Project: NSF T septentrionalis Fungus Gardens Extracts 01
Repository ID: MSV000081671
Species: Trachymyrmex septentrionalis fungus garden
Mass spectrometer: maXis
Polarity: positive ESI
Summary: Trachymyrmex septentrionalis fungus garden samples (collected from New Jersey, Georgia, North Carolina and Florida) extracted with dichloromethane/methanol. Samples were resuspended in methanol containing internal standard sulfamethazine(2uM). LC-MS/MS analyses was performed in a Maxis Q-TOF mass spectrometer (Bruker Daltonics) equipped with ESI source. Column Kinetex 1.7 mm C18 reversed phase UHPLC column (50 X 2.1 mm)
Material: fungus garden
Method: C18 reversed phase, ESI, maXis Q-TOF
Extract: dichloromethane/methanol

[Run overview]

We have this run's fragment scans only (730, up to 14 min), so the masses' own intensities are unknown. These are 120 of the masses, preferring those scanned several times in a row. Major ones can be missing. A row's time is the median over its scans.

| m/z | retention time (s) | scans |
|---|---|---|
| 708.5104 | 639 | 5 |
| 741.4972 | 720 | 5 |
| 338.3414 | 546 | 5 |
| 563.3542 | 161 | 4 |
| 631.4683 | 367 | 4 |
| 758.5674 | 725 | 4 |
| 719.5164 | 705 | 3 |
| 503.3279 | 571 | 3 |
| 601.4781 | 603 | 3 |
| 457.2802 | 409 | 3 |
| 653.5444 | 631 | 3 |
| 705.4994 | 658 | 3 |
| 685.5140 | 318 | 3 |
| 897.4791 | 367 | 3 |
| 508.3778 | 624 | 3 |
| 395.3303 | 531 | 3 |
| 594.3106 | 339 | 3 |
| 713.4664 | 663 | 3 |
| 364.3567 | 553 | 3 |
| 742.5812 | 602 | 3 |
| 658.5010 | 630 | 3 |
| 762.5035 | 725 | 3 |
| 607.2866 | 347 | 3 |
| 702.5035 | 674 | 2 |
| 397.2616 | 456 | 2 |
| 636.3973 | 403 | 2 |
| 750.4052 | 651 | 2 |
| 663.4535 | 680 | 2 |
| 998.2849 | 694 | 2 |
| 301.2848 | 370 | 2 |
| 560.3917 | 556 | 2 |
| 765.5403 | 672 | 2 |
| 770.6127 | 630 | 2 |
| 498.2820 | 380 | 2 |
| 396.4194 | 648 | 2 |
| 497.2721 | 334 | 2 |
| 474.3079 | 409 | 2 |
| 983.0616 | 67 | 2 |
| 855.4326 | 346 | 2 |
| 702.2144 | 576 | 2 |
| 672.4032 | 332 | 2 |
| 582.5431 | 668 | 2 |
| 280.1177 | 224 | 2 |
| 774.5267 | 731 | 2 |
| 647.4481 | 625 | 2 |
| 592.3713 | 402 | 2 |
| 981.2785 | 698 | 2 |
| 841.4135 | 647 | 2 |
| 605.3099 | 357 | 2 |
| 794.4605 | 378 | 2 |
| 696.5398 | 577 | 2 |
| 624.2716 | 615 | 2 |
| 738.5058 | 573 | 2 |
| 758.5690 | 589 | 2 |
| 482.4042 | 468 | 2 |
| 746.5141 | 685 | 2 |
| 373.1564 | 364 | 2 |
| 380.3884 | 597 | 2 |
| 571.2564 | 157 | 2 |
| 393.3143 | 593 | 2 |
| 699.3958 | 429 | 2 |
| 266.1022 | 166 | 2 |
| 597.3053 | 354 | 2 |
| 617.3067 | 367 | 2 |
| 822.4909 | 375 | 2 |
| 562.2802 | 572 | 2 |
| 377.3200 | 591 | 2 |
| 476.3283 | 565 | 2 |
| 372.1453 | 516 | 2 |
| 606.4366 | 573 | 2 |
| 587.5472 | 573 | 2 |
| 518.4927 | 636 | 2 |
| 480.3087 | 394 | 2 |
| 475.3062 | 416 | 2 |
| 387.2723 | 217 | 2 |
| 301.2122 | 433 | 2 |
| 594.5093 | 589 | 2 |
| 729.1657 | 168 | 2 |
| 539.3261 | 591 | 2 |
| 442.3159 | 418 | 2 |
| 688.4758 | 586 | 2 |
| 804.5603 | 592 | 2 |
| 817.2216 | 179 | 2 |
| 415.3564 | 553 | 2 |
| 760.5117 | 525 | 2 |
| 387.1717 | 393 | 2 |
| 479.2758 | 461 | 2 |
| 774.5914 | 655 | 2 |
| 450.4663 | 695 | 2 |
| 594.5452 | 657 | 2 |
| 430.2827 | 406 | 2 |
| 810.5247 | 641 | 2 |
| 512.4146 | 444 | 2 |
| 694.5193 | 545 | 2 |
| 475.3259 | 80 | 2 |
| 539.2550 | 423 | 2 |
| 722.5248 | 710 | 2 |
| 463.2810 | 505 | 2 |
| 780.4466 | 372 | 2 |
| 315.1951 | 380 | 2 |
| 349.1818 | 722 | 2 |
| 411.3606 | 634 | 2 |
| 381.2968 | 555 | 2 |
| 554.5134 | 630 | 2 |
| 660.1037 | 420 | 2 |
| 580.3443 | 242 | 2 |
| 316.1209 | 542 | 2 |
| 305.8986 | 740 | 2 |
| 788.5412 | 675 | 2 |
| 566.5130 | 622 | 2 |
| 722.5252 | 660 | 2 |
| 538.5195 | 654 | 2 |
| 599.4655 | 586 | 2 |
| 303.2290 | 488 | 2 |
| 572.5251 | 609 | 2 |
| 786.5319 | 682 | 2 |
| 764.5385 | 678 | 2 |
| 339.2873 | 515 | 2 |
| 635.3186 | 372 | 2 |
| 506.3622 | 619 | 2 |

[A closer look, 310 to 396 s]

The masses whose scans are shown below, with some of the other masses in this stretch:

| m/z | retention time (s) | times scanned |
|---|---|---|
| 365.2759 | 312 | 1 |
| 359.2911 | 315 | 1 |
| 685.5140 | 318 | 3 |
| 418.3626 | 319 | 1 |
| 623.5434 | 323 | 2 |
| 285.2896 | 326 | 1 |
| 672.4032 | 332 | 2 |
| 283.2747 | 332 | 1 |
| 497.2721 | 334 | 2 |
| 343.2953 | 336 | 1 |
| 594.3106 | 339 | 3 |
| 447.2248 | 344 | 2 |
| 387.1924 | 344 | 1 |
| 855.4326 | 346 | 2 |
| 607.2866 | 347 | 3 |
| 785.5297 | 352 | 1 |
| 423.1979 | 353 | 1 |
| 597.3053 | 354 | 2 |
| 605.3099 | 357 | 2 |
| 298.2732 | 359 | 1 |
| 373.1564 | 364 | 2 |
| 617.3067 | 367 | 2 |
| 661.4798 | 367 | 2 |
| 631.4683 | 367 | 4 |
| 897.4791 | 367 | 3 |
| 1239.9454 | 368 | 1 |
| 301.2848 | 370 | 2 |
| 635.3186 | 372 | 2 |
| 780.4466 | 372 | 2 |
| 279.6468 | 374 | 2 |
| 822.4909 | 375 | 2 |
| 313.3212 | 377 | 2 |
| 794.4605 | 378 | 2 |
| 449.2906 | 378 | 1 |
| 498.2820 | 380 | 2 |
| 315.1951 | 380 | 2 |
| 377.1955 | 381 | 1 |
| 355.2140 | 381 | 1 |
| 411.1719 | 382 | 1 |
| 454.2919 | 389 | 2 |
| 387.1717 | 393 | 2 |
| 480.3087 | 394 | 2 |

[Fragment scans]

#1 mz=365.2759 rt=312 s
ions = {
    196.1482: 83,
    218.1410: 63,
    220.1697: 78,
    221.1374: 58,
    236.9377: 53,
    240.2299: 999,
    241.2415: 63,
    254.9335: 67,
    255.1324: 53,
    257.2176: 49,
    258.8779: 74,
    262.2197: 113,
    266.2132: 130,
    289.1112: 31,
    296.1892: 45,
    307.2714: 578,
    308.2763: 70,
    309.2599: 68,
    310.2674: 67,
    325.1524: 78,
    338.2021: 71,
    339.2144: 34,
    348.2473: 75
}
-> Ion formula probably C19H38N2NaO3+. Another ion of the same compound would help confirm this.

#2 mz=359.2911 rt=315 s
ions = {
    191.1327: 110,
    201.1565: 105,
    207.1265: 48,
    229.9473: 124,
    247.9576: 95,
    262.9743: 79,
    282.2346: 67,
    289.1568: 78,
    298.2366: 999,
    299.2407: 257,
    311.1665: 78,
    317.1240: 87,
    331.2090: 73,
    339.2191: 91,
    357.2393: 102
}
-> [M+H]+ of C19H38N2O4; a weak lead is 3-hydroxytetradecanoyl ornithine, CCCCCCCCCCCC(O)CC(=O)NC(CCCN)C(=O)O or something close to it. This scan alone may not settle the call. Confidence 0.52.
Ranked candidates for C19H38N2O4 [M+H]+:
  3-hydroxytetradecanoyl ornithine, CCCCCCCCCCCC(O)CC(=O)NC(CCCN)C(=O)O 0.26
  none of these 0.74
Peaks:
  m/z 298.2366 C17H32NO3+ (loss of C2H7NO)

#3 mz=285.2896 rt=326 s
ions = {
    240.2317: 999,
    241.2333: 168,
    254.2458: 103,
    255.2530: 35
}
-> [M+H]+ of C17H36N2O; a weak lead is N-[3-(Dimethylamino)propyl]dodecanamide, CCCCCCCCCCCC(=O)NCCCN(C)C or something close to it. Confidence 0.57.
Ranked candidates for C17H36N2O [M+H]+:
  N-[3-(Dimethylamino)propyl]dodecanamide, CCCCCCCCCCCC(=O)NCCCN(C)C 0.49
  N-[2-(dimethylamino)ethyl]tridecanamide, CCCCCCCCCCCCC(=O)NCCN(C)C 0.08
  none of these 0.43
Peaks:
  m/z 240.2317 C15H30NO+ (loss of C2H7N)

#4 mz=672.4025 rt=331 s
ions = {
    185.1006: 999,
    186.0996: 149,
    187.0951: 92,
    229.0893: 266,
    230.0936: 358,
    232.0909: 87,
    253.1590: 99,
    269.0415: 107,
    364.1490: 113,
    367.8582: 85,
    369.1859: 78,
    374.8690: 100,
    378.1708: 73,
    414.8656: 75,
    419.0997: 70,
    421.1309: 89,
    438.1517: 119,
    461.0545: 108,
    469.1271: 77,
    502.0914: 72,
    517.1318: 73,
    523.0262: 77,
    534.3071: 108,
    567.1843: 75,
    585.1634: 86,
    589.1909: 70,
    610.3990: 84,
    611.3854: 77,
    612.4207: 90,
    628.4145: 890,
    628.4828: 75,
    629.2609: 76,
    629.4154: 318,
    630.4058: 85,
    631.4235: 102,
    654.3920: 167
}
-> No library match. No confident formula. Neutral losses: H2O to 654.3920, CO2 to 628.4145.

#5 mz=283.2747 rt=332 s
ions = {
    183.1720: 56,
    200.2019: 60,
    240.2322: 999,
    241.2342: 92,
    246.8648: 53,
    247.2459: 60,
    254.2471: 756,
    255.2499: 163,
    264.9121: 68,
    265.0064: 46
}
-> Ion formula probably C17H35N2O+. This scan alone may not settle the call. Confidence 0.88.
Peaks:
  m/z 254.2471 C16H32NO+ (loss of CH3N)
  m/z 240.2322 C15H30NO+ (loss of C2H5N)

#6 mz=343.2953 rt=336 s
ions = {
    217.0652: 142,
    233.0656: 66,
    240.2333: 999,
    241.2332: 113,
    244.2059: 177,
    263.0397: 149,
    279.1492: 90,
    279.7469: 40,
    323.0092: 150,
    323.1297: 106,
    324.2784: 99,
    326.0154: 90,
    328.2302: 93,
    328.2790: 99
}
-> Composition C19H39N2O3+; not identified further.

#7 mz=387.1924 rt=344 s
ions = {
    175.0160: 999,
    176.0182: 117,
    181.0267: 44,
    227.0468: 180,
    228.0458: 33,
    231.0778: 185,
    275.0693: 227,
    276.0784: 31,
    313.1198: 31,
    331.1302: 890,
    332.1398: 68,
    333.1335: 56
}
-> Ion formula probably C19H32O6P+. Confidence 0.66.
Ranked candidates for C19H31O6P [M+H]+:
  CC(C)(C)c1ccc(OP2(=O)OCC(CO)(CO)CO2)c(C(C)(C)C)c1 (in silico) 0.18
  none of these 0.82
Peaks:
  m/z 331.1302 C15H24O6P+ (loss of C4H8)
  m/z 231.0778 C10H16O4P+
  m/z 227.0468 C10H12O4P+
  m/z 181.0267 C5H10O5P+
  m/z 175.0160 C6H8O4P+

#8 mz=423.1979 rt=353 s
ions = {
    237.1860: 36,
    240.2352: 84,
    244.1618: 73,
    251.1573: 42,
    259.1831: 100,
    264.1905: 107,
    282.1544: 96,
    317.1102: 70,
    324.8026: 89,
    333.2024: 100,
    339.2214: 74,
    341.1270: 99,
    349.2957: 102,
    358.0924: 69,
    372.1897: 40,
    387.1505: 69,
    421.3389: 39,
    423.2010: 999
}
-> Ion formula probably C20H32NaO8+. Another ion of the same compound would help confirm this.

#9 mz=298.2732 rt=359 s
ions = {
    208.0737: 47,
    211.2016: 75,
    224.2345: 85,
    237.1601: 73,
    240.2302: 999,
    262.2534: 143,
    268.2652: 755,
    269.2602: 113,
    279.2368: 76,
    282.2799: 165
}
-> Ion formula probably C18H36NO2+.

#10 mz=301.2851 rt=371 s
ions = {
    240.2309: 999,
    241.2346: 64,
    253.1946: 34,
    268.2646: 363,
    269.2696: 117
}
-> Composition C17H37N2O2+; not identified further. Confidence 0.91.
Ranked candidates for C17H36N2O2 [M+H]+:
  lauramidopropyl dimethylamine oxide, CCCCCCCCCCCC(=O)NCCC[N+](C)(C)[O-] 0.17
  none of these 0.83
Peaks:
  m/z 240.2309 C15H30NO+ (loss of C2H7NO)

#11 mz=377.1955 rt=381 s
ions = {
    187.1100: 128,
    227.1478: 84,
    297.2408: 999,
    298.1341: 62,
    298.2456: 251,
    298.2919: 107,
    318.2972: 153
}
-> [M+Na]+ of C16H34O6S; a weak lead is 2-(2-dodecoxyethoxy)ethyl hydrogen sulfate, CCCCCCCCCCCCOCCOCCOS(=O)(=O)O or something close to it. This scan alone may not settle the call. Confidence 0.58.
Peaks:
  m/z 297.2408 C16H34NaO3+ (loss of SO3)

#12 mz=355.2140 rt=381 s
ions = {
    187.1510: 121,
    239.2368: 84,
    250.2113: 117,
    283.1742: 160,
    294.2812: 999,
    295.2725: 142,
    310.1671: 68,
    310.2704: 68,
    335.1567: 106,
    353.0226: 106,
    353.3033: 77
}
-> Elutes with scan 11, and together they fit one molecule, C16H34O6S, as [M+Na]+ there and [M+H]+ here. The ion is then C16H35O6S+.

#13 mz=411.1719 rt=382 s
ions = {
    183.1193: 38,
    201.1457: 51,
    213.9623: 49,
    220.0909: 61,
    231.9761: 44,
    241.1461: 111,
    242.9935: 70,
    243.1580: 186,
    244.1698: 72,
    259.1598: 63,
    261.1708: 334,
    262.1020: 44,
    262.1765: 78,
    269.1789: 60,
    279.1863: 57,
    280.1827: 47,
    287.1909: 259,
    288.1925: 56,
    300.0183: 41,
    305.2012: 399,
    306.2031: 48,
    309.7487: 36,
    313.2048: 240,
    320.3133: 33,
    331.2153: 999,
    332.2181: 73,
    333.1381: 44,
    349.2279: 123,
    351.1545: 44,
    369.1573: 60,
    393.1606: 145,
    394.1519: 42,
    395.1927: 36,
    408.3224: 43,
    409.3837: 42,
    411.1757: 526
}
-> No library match. No confident formula. Neutral losses: H2O to 393.1606, SO3 to 331.2153.

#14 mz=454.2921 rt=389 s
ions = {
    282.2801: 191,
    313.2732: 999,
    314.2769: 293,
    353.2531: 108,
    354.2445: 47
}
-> LPE 16:0, C21H44NO7P, [M+H]+; lysophosphatidylethanolamine by its class-specific fragments.
Peaks:
  m/z 313.2732 C19H37O3+
  m/z 282.2801 C18H36NO+

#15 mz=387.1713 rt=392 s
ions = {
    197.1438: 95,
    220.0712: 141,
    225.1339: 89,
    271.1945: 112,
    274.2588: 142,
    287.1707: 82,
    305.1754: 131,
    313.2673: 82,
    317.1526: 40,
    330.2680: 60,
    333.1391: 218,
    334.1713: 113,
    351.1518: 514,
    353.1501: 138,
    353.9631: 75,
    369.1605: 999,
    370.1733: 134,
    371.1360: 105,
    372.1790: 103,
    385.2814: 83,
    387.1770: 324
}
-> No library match. No confident formula. Neutral losses: H2O to 369.1605, 3 H2O to 333.1391.

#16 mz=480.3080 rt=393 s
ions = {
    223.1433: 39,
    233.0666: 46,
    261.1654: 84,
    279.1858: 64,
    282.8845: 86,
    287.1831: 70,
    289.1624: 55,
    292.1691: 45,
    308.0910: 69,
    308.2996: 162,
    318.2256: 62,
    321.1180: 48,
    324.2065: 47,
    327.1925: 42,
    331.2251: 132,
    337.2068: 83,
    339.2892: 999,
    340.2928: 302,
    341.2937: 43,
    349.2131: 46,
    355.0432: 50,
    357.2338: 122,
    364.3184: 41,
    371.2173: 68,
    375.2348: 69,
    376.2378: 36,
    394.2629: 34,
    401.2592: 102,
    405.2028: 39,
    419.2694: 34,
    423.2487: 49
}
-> Lipid: LPE 18:1 (C23H46NO7P, [M+H]+).
Peaks:
  m/z 423.2487 C20H40O7P+ (loss of C3H7N)
  m/z 371.2173 C16H36O7P+
  m/z 349.2131 C17H34O5P+
  m/z 339.2892 C21H39O3+
  m/z 331.2251 C21H31O3+
  m/z 327.1925 C14H32O6P+

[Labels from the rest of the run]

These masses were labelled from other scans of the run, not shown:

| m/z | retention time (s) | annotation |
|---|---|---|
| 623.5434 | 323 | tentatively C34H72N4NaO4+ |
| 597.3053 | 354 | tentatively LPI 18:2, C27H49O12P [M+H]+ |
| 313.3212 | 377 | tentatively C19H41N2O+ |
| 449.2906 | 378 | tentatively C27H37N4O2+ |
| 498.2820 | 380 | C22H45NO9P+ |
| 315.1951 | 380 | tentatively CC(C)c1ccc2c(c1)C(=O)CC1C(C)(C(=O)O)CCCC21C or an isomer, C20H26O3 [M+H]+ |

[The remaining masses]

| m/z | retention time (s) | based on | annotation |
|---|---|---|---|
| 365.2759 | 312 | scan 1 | tentatively C19H38N2NaO3+ |
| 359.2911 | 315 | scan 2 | tentatively 3-hydroxytetradecanoyl ornithine or an isomer, C19H38N2O4 [M+H]+ |
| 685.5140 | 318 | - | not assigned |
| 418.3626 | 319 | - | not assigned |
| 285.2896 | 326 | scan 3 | tentatively N-[3-(Dimethylamino)propyl]dodecanamide or an isomer, C17H36N2O [M+H]+, usually a lab contaminant |
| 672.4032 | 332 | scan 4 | not assigned |
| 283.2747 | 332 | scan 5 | tentatively C17H35N2O+ |
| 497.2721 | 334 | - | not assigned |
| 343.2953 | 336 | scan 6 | probably C19H39N2O3+ |
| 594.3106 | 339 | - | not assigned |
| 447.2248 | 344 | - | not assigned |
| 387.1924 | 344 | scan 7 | tentatively C19H32O6P+ |
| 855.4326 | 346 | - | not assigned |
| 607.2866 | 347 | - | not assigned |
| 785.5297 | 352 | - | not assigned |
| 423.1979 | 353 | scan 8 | tentatively C20H32NaO8+ |
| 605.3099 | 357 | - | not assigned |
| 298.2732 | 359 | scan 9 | tentatively C18H36NO2+ |
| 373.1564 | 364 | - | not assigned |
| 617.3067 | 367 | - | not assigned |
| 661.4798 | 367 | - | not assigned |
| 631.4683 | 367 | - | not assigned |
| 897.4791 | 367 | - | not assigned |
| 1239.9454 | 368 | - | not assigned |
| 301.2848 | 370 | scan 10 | C17H37N2O2+ |
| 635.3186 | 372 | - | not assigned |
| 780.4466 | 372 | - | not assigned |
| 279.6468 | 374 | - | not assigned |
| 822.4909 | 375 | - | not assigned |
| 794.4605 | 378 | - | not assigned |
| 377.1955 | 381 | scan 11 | tentatively 2-(2-dodecoxyethoxy)ethyl hydrogen sulfate or an isomer, C16H34O6S [M+Na]+, usually a lab contaminant |
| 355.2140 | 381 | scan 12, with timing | probably [M+H]+ of the molecule that gives 377.1955 (tentatively 2-(2-dodecoxyethoxy)ethyl hydrogen sulfate or an isomer), usually a lab contaminant |
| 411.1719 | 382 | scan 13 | not assigned |
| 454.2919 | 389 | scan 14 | LPE 16:0, C21H44NO7P [M+H]+ |
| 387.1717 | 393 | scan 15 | not assigned |
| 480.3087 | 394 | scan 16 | LPE 18:1, C23H46NO7P [M+H]+ |

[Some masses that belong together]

- At 381 s, 2 masses probably come from one molecule, tentatively 2-(2-dodecoxyethoxy)ethyl hydrogen sulfate or an isomer (C16H34O6S), usually a lab contaminant: 377.1955 [M+Na]+ and 355.2140 [M+H]+.